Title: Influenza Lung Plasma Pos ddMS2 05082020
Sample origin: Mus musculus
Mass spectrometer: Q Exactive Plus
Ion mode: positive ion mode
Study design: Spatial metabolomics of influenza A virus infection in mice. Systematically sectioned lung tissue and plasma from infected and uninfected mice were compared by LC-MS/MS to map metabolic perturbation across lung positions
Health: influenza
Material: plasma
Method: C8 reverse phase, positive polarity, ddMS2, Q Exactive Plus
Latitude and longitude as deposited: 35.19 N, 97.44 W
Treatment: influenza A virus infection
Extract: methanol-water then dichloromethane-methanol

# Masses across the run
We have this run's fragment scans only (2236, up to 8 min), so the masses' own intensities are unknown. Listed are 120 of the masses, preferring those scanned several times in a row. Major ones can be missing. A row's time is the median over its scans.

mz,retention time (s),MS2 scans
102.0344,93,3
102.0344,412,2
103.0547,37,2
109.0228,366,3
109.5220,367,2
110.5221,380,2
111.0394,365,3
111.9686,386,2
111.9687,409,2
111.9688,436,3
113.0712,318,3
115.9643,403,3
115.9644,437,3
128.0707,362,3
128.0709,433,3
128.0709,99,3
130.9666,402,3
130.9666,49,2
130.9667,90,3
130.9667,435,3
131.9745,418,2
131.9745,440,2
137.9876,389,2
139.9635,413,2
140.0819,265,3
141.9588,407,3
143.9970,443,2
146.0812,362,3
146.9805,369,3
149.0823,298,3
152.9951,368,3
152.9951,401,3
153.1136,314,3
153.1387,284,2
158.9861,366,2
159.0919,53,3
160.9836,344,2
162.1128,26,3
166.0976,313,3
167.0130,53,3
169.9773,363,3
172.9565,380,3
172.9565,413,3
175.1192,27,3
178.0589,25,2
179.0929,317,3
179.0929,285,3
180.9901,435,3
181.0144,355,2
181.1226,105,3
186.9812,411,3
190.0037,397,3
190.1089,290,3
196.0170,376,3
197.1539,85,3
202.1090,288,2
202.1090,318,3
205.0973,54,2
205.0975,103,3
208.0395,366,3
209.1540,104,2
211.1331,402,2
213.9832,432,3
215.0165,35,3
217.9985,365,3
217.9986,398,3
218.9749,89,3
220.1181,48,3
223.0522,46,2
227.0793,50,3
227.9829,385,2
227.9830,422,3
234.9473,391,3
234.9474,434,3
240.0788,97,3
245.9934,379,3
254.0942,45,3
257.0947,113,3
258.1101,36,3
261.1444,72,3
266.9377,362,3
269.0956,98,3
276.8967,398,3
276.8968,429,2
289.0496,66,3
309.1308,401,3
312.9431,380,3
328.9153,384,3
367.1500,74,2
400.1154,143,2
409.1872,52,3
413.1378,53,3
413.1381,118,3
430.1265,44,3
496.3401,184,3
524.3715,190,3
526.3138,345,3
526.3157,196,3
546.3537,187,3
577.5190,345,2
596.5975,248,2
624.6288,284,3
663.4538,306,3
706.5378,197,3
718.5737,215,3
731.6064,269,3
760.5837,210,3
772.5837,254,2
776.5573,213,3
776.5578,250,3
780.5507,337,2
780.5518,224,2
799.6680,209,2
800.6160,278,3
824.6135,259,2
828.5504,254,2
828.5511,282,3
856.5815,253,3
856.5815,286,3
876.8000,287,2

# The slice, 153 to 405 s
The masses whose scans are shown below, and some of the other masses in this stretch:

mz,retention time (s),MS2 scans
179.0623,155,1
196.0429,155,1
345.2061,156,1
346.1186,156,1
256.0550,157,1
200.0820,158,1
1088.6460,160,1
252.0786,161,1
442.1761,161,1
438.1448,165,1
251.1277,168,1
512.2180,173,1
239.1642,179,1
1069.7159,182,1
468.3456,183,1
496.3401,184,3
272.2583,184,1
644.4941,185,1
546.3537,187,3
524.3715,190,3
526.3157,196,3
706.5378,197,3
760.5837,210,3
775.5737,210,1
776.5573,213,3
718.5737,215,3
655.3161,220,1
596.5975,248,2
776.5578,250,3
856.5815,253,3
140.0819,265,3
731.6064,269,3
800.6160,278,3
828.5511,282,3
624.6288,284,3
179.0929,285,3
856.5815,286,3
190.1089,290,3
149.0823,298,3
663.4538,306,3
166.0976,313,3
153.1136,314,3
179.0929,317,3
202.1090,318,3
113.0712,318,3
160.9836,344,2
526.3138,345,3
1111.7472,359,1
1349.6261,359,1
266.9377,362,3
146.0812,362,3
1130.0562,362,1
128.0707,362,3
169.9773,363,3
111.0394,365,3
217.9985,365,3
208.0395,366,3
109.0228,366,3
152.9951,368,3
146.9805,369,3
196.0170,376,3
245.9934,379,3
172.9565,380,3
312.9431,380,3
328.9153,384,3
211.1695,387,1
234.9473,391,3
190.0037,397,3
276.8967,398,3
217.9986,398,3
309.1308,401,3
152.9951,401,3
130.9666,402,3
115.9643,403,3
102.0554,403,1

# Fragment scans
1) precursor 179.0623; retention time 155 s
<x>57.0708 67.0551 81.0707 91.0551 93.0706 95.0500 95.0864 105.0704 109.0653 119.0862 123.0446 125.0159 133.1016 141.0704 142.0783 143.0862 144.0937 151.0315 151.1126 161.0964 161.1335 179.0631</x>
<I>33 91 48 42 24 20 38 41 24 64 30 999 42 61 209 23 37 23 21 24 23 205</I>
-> Composition C11H12Cl+; not identified further. May be an in-source fragment.
Fragment ions: 67.0551 = C5H7+ | 81.0707 = C6H9+ loss of C5H3Cl | 91.0551 = C7H7+ loss of C4H5Cl | 105.0704 = C8H9+ loss of C3H3Cl | 119.0862 = C9H11+ loss of C2HCl | 125.0159 = C7H6Cl+ loss of C4H6 | 179.0631 = C11H12Cl+ precursor

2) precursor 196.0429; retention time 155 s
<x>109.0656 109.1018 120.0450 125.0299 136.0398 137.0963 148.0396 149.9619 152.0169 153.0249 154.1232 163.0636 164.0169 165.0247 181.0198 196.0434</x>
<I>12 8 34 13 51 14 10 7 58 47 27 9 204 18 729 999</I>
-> Likely formula C9H9NO2S ([M+H]+, ion C9H10NO2S+).
Fragment ions: 120.0450 = C7H6NO+ loss of C2H4OS | 136.0398 = C7H6NO2+ loss of C2H4S | 152.0169 = C7H6NOS+ loss of C2H4O | 164.0169 = C8H6NOS+ loss of CH4O | 181.0198 = C8H7NO2S+• | 196.0434 = C9H10NO2S+ precursor

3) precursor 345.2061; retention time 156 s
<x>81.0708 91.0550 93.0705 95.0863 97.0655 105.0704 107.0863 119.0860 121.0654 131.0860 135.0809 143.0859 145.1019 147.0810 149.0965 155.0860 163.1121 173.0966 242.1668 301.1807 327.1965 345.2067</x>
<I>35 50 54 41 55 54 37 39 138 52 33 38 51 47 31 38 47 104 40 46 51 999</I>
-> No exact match. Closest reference: Cortisone, CC12CCC(=O)C=C1CCC1C2C(=O)CC2(C)C1CCC2(O)C(=O)CO ([M+H]+ 361.2010), shifted by -15.9949 (-O). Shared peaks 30, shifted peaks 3. Ion C21H29O4+, neutral C21H28O4. The scaffold is a hypothesis.
Fragment ions: 81.0708 = C6H9+ | 91.0550 = C7H7+ | 93.0705 = C7H9+ | 95.0863 = C7H11+ | 97.0655 = C6H9O+ | 105.0704 = C8H9+ | 107.0863 = C8H11+ | 119.0860 = C9H11+ | 121.0654 = C8H9O+ | 131.0860 = C10H11+ | 135.0809 = C9H11O+ | 143.0859 = C11H11+ | 145.1019 = C11H13+ | 147.0810 = C10H11O+ | 149.0965 = C10H13O+ | 155.0860 = C12H11+ | 163.1121 = C11H15O+ | 173.0966 = C12H13O+ | 345.2067 = C21H29O4+ precursor

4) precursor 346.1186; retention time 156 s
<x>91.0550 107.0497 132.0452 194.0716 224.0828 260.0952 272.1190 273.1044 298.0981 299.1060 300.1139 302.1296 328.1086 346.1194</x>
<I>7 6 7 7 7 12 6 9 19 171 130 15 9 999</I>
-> Likely formula C20H15N3O3 ([M+H]+, ion C20H16N3O3+).
Fragment ions: 91.0550 = C7H7+ | 132.0452 = C8H6NO+ | 273.1044 = C18H13N2O+ loss of C2H3NO2 | 298.0981 = C19H12N3O+ loss of CH4O2 | 299.1060 = C19H13N3O+• | 300.1139 = C19H14N3O+ loss of CH2O2 | 302.1296 = C19H16N3O+ loss of CO2 | 346.1194 = C20H16N3O3+ precursor

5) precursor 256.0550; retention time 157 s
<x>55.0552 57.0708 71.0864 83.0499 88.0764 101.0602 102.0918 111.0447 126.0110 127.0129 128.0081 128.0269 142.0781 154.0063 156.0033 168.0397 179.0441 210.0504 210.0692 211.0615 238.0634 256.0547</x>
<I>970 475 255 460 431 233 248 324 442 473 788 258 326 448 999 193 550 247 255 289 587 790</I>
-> Losses from the precursor: CH2O2 to 210.0504, C5H7NO3 to 127.0129. Small ions: 101.0602 C5H9O2+, 55.0552 C4H7+.

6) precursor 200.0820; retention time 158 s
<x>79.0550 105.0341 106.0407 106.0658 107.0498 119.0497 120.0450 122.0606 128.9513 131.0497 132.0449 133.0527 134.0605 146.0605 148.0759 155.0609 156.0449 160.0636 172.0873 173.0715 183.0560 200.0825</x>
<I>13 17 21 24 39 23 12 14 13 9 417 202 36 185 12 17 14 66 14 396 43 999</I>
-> Composition C11H10N3O+; not identified further. May be an in-source fragment.
Fragment ions: 105.0341 = C7H5O+ loss of C4H5N3 | 106.0407 = C5H4N3+ loss of C6H6O | 106.0658 = C7H8N+ loss of C4H2N2O | 107.0498 = C7H7O+ loss of C4H3N3 | 119.0497 = C8H7O+ loss of C3H3N3 | 132.0449 = C8H6NO+ loss of C3H4N2 | 133.0527 = C8H7NO+• | 134.0605 = C8H8NO+ loss of C3H2N2 | 146.0605 = C9H8NO+ loss of C2H2N2 | 155.0609 = C10H7N2+ loss of CH3NO | 160.0636 = C9H8N2O+• | 173.0715 = C10H9N2O+ loss of HCN | 183.0560 = C11H7N2O+ loss of NH3 | 200.0825 = C11H10N3O+ precursor

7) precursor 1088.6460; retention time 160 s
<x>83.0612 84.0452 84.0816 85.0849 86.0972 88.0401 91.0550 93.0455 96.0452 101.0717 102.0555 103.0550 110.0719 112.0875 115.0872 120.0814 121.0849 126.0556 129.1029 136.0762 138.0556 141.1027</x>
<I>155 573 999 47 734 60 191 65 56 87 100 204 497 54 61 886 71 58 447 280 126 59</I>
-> Small ions: 138.0556 C7H8NO2+, 129.1029 C6H13N2O+, 126.0556 C6H8NO2+, 120.0814 C8H10N+, 115.0872 C5H11N2O+, 112.0875 C5H10N3+, 110.0719 C5H8N3+, 103.0550 C8H7+, 102.0555 C4H8NO2+, 101.0717 C4H9N2O+, 96.0452 C5H6NO+, 93.0455 C5H5N2+, 91.0550 C7H7+, 88.0401 C3H6NO2+, 86.0972 C5H12N+, 84.0816 C5H10N+, 84.0452 C4H6NO+, 83.0612 C4H7N2+. Commonly read as 120.0814 (phenylalanine immonium), 110.0719 (histidine immonium), 91.0550 (benzyl or tropylium), though other structures fit.

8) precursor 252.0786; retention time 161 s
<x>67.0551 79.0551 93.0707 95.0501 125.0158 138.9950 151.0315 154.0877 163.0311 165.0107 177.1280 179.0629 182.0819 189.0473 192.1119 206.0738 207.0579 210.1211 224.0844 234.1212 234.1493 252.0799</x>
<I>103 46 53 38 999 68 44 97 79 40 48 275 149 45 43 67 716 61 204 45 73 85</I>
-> Likely formula C13H14ClNO2 ([M+H]+, ion C13H15ClNO2+). Likely class: Benzene and substituted derivatives.
Fragment ions: 67.0551 = C5H7+ | 79.0551 = C6H7+ | 93.0707 = C7H9+ | 125.0158 = C7H6Cl+ | 138.9950 = C7H4ClO+ | 151.0315 = C9H8Cl+ | 154.0877 = C8H12NO2+ loss of C5H3Cl | 163.0311 = C10H8Cl+ loss of C3H7NO2 | 165.0107 = C9H6ClO+ loss of C4H9NO | 179.0629 = C11H12Cl+ loss of C2H3NO2 | 189.0473 = C12H10Cl+ loss of CH5NO2 | 206.0738 = C12H13ClN+ loss of CH2O2 | 207.0579 = C12H12ClO+ loss of CH3NO | 224.0844 = C12H15ClNO+ loss of CO | 252.0799 = C13H15ClNO2+ precursor
Candidates for C13H14ClNO2 [M+H]+, with the chance of each: 0.17 N-[(1S)-1-(2-chlorophenyl)-2-oxocyclohexyl]formamide, O=CNC1(c2ccccc2Cl)CCCCC1=O (in silico) | 0.83 other

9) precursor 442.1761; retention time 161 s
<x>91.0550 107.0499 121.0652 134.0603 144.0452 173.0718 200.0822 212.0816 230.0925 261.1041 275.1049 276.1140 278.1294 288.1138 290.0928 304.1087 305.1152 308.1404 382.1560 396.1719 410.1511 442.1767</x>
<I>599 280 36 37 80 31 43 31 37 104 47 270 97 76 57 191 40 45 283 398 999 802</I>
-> Composition C26H24N3O4+; not identified further.
Fragment ions: 91.0550 = C7H7+ | 107.0499 = C7H7O+ | 144.0452 = C9H6NO+ | 200.0822 = C11H10N3O+ | 261.1041 = C17H13N2O+ | 275.1049 = C14H15N2O4+ | 276.1140 = C17H14N3O+ | 278.1294 = C17H16N3O+ | 288.1138 = C18H14N3O+ | 308.1404 = C18H18N3O2+ | 382.1560 = C24H20N3O2+ loss of C2H4O2 | 396.1719 = C25H22N3O2+ loss of CH2O2 | 410.1511 = C25H20N3O3+ loss of CH4O | 442.1767 = C26H24N3O4+ precursor

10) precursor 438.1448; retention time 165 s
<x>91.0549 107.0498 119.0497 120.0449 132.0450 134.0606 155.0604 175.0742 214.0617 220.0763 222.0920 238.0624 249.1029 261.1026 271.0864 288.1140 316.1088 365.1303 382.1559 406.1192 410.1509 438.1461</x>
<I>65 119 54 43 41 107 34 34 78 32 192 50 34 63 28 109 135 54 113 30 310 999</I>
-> Likely formula C26H19N3O4 ([M+H]+, ion C26H20N3O4+).
Fragment ions: 91.0549 = C7H7+ | 107.0498 = C7H7O+ | 119.0497 = C8H7O+ | 120.0449 = C7H6NO+ | 132.0450 = C8H6NO+ | 134.0606 = C8H8NO+ | 155.0604 = C10H7N2+ | 175.0742 = C9H9N3O+• | 214.0617 = C11H8N3O2+ | 220.0763 = C15H10NO+ | 222.0920 = C15H12NO+ | 238.0624 = C13H8N3O2+ | 249.1029 = C16H13N2O+ | 288.1140 = C18H14N3O+ | 316.1088 = C19H14N3O2+ | 365.1303 = C24H17N2O2+ loss of C2H3NO2 | 382.1559 = C24H20N3O2+ loss of C2O2 | 410.1509 = C25H20N3O3+ loss of CO | 438.1461 = C26H20N3O4+ precursor
Candidates for C26H19N3O4 [M+H]+, with the chance of each: 0.06 O=C1C(=Cc2ccc(O)cc2)N=C2C(Cc3cccc(O)c3)=NC(c3ccc(O)cc3)=CN12 (in silico) | 0.06 O=C1C(=Cc2ccc(O)c(O)c2)N=C2C(Cc3ccccc3)=NC(c3ccc(O)cc3)=CN12 (in silico) | 0.88 other

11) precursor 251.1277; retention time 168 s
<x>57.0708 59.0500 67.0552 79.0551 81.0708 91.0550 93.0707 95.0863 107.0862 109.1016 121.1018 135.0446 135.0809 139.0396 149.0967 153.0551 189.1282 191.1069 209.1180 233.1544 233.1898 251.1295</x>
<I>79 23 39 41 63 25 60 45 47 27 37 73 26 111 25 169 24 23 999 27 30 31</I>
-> Likely formula C14H18O4 ([M+H]+, ion C14H19O4+).
Fragment ions: 57.0708 = C4H9+ | 79.0551 = C6H7+ | 81.0708 = C6H9+ | 93.0707 = C7H9+ | 95.0863 = C7H11+ | 107.0862 = C8H11+ | 135.0446 = C8H7O2+ | 139.0396 = C7H7O3+ | 153.0551 = C8H9O3+ loss of C6H10O | 209.1180 = C12H17O3+ loss of C2H2O | 251.1295 = C14H19O4+ precursor

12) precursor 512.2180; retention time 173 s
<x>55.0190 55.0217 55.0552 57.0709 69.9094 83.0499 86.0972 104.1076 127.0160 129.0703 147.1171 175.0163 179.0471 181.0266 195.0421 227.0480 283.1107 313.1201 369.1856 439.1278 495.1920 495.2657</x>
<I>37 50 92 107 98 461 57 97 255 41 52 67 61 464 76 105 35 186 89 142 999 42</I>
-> Small ions: 147.1171 C11H15+, 104.1076 C5H14NO+, 86.0972 C5H12N+, 83.0499 C5H7O+, 57.0709 C4H9+, 55.0552 C4H7+. Candidate ion formulas, none certain: C26H34F3NO4P+, score 0.15.

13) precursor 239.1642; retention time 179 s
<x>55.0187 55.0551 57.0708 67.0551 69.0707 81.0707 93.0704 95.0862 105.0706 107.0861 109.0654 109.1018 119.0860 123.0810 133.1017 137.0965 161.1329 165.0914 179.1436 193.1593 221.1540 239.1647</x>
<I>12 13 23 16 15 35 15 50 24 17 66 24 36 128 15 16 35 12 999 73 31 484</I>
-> Composition C14H23O3+; not identified further.
Fragment ions: 95.0862 = C7H11+ | 109.0654 = C7H9O+ | 123.0810 = C8H11O+ | 179.1436 = C12H19O+ loss of C2H4O2 | 193.1593 = C13H21O+ loss of CH2O2 | 239.1647 = C14H23O3+ precursor

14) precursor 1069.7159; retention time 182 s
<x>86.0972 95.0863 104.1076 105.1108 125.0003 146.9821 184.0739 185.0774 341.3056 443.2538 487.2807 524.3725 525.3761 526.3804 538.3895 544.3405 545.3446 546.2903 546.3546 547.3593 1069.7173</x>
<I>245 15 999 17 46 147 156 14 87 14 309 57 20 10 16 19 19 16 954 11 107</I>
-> Composition C52H108N2NaO14P2+; not identified further.
Fragment ions: 86.0972 = C5H12N+ | 104.1076 = C5H14NO+ | 146.9821 = C2H5NaO4P+ | 1069.7173 = C52H108N2NaO14P2+ precursor

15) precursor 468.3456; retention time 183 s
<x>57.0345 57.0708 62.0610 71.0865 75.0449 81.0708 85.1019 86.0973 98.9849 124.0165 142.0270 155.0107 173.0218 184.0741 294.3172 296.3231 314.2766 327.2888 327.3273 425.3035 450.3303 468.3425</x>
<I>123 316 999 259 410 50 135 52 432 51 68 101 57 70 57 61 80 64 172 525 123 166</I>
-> Composition C23H51NO6P+; not identified further. May be an in-source fragment.
Fragment ions: 57.0345 = C3H5O+ | 57.0708 = C4H9+ | 62.0610 = C2H8NO+ | 71.0865 = C5H11+ | 75.0449 = C3H7O2+ | 81.0708 = C6H9+ | 85.1019 = C6H13+ | 86.0973 = C5H12N+ | 98.9849 = H4O4P+ | 124.0165 = C2H7NO3P+ | 142.0270 = C2H9NO4P+ | 155.0107 = C3H8O5P+ | 173.0218 = C3H10O6P+ | 184.0741 = C5H15NO4P+ | 294.3172 = C20H40N+ | 327.3273 = C21H43O2+ | 468.3425 = C23H51NO6P+ precursor

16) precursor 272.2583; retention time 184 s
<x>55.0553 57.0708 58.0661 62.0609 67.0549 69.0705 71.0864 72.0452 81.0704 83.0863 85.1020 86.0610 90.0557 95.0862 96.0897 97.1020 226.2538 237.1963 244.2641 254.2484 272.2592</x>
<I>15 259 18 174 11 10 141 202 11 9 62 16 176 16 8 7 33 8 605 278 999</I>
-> Likely formula C16H33NO2 ([M+H]+, ion C16H34NO2+).
Fragment ions: 57.0708 = C4H9+ | 62.0609 = C2H8NO+ | 71.0864 = C5H11+ | 72.0452 = C3H6NO+ | 85.1020 = C6H13+ | 90.0557 = C3H8NO2+ | 226.2538 = C15H32N+ loss of CH2O2 | 244.2641 = C15H34NO+ loss of CO | 254.2484 = C16H32NO+ loss of H2O | 272.2592 = C16H34NO2+ precursor

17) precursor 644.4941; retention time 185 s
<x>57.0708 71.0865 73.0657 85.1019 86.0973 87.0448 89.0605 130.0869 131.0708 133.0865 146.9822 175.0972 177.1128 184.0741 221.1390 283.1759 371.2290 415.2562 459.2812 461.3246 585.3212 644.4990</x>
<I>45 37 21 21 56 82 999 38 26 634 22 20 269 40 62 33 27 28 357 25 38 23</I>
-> Composition C32H70NO11+; not identified further.
Fragment ions: 57.0708 = C4H9+ | 87.0448 = C4H7O2+ | 89.0605 = C4H9O2+ | 133.0865 = C6H13O3+ | 177.1128 = C8H17O4+ | 221.1390 = C10H21O5+ | 459.2812 = C20H43O11+ | 644.4990 = C32H70NO11+ precursor

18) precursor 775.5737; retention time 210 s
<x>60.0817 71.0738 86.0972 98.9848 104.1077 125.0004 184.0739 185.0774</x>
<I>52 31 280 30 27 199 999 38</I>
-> Likely formula C45H79N2O6P ([M+H]+, ion C45H80N2O6P+).
Fragment ions: 60.0817 = C3H10N+ | 86.0972 = C5H12N+ | 125.0004 = C2H6O4P+ | 184.0739 = C5H15NO4P+

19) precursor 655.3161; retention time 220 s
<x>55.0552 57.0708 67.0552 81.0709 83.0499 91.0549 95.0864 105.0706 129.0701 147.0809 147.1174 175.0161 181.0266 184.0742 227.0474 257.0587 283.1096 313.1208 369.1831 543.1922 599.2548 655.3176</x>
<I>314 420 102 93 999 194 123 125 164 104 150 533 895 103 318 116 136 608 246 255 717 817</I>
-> Best ion formula, uncertain: C33H53O9P2+.
Fragment ions: 55.0552 = C4H7+ | 57.0708 = C4H9+ | 67.0552 = C5H7+ | 81.0709 = C6H9+ | 83.0499 = C5H7O+ | 91.0549 = C7H7+ | 95.0864 = C7H11+ | 105.0706 = C8H9+ | 129.0701 = C10H9+ | 147.0809 = C10H11O+ | 147.1174 = C11H15+ | 175.0161 = C6H8O4P+ | 181.0266 = C5H10O5P+ | 227.0474 = C10H12O4P+ | 257.0587 = C11H14O5P+ | 313.1208 = C15H22O5P+ | 543.1922 = C25H37O9P2+ | 599.2548 = C29H45O9P2+ loss of C4H8 | 655.3176 = C33H53O9P2+ precursor
Candidates for C33H52O9P2 [M+H]+, with the chance of each: 0.13 CC(C)(C)c1ccc(OP(=O)(O)OCC2(CO)COP(=O)(Oc3ccc(C(C)(C)C)cc3C(C)(C)C)OC2)c(C(C)(C)C)c1 (in silico) | 0.87 other

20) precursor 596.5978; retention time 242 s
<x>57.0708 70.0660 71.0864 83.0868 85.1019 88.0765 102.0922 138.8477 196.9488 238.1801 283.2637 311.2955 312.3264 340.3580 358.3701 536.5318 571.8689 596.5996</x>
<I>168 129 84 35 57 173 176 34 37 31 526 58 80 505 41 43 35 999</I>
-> Composition C38H78NO3+; not identified further.

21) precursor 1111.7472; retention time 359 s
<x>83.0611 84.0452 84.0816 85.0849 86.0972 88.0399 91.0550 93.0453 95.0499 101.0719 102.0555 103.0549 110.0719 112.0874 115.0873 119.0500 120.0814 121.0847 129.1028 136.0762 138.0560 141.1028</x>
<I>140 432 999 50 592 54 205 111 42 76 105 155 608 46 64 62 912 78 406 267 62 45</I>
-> Small ions: 138.0560 C7H8NO2+, 129.1028 C6H13N2O+, 120.0814 C8H10N+, 115.0873 C5H11N2O+, 110.0719 C5H8N3+, 103.0549 C8H7+, 102.0555 C4H8NO2+, 101.0719 C4H9N2O+, 93.0453 C5H5N2+, 91.0550 C7H7+, 88.0399 C3H6NO2+, 86.0972 C5H12N+, 84.0816 C5H10N+, 84.0452 C4H6NO+, 83.0611 C4H7N2+. Commonly read as 120.0814 (phenylalanine immonium), 110.0719 (histidine immonium), 91.0550 (benzyl or tropylium), though other structures fit.

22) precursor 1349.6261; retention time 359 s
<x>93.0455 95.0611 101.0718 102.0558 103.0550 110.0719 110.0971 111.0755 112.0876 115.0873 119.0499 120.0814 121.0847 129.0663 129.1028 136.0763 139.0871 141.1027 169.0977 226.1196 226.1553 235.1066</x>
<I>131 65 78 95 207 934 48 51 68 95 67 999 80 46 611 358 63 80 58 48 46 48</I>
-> Small ions: 136.0763 C8H10NO+, 129.1028 C6H13N2O+, 120.0814 C8H10N+, 115.0873 C5H11N2O+, 112.0876 C5H10N3+, 110.0719 C5H8N3+, 103.0550 C8H7+, 102.0558 C4H8NO2+, 101.0718 C4H9N2O+, 95.0611 C5H7N2+, 93.0455 C5H5N2+. Commonly read as 136.0763 (tyrosine immonium), 120.0814 (phenylalanine immonium), 110.0719 (histidine immonium), though other structures fit.

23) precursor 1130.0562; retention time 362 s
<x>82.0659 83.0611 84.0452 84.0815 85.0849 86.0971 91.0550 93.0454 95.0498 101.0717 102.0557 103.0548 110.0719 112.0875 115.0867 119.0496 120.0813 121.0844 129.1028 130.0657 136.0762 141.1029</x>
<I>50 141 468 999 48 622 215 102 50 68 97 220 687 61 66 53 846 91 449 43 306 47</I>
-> Small ions: 136.0762 C8H10NO+, 129.1028 C6H13N2O+, 120.0813 C8H10N+, 115.0867 C5H11N2O+, 112.0875 C5H10N3+, 110.0719 C5H8N3+, 103.0548 C8H7+, 102.0557 C4H8NO2+, 101.0717 C4H9N2O+, 93.0454 C5H5N2+, 91.0550 C7H7+, 86.0971 C5H12N+, 84.0815 C5H10N+, 84.0452 C4H6NO+, 83.0611 C4H7N2+. Commonly read as 136.0762 (tyrosine immonium), 120.0813 (phenylalanine immonium), 110.0719 (histidine immonium), though other structures fit.

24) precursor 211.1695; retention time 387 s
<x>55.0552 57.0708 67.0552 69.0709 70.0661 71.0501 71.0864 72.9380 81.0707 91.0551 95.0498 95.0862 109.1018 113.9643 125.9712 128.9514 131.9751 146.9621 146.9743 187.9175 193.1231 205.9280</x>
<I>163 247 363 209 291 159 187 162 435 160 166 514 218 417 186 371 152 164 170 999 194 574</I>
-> Small ions: 109.1018 C8H13+, 95.0862 C7H11+, 95.0498 C6H7O+, 81.0707 C6H9+, 71.0864 C5H11+, 71.0501 C4H7O+, 69.0709 C5H9+, 67.0552 C5H7+, 57.0708 C4H9+, 55.0552 C4H7+.

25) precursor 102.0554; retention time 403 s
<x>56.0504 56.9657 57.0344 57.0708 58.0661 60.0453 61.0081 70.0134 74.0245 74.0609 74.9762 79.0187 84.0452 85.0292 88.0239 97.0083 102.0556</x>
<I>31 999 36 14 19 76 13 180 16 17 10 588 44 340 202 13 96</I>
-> Best ion formula, uncertain: C4H8NO2+. Much of the strong signal is not assigned to this ion.

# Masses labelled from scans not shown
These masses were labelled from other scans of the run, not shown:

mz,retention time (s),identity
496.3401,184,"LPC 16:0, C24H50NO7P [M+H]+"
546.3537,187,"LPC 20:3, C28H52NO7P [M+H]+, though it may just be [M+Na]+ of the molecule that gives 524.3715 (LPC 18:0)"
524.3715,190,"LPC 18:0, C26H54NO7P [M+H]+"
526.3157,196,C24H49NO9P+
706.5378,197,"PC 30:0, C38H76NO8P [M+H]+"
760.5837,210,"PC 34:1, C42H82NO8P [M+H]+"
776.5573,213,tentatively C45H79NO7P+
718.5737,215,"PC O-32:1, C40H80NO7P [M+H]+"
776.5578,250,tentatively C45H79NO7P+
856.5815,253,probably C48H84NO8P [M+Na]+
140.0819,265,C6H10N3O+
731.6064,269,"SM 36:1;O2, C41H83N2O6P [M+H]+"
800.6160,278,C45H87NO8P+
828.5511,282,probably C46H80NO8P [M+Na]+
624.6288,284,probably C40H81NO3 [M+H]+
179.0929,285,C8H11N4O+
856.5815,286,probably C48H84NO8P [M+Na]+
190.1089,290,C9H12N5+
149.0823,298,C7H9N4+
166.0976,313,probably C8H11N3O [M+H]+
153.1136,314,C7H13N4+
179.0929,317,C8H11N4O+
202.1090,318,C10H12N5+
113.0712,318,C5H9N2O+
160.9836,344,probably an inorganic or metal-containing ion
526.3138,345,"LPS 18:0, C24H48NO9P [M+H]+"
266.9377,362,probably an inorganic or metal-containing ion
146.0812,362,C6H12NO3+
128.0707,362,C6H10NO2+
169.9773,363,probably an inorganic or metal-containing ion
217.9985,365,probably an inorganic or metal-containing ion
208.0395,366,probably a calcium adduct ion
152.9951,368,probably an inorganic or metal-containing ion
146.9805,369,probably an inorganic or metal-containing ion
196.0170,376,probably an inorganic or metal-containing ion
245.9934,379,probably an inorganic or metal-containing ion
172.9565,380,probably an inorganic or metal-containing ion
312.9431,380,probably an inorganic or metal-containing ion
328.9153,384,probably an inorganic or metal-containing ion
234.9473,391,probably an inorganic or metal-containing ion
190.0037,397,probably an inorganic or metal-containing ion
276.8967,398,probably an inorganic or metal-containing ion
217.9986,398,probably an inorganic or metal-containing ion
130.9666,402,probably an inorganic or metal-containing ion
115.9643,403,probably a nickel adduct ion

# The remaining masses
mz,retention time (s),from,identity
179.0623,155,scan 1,probably C11H12Cl+
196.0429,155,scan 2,probably C9H9NO2S [M+H]+
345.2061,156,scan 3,probably C21H28O4 [M+H]+
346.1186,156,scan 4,probably C20H15N3O3 [M+H]+
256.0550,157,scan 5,not assigned
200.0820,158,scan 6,C11H10N3O+
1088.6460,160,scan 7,not assigned
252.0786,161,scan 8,probably C13H14ClNO2 [M+H]+
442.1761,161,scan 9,C26H24N3O4+
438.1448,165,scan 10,probably C26H19N3O4 [M+H]+
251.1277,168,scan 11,probably C14H18O4 [M+H]+
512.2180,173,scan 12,not assigned
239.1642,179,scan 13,C14H23O3+
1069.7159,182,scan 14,C52H108N2NaO14P2+
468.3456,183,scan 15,C23H51NO6P+
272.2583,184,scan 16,probably C16H33NO2 [M+H]+
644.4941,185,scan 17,"C32H70NO11+, in a PEG-type series, so probably a contaminant"
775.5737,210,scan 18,probably C45H79N2O6P [M+H]+
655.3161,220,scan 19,tentatively C33H53O9P2+
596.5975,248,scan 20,probably C38H78NO3+
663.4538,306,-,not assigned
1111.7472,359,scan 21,not assigned
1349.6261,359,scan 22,not assigned
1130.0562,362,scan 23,not assigned
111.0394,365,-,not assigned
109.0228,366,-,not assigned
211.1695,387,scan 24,not assigned
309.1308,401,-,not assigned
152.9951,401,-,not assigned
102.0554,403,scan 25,tentatively C4H8NO2+ (the spectrum may be mixed)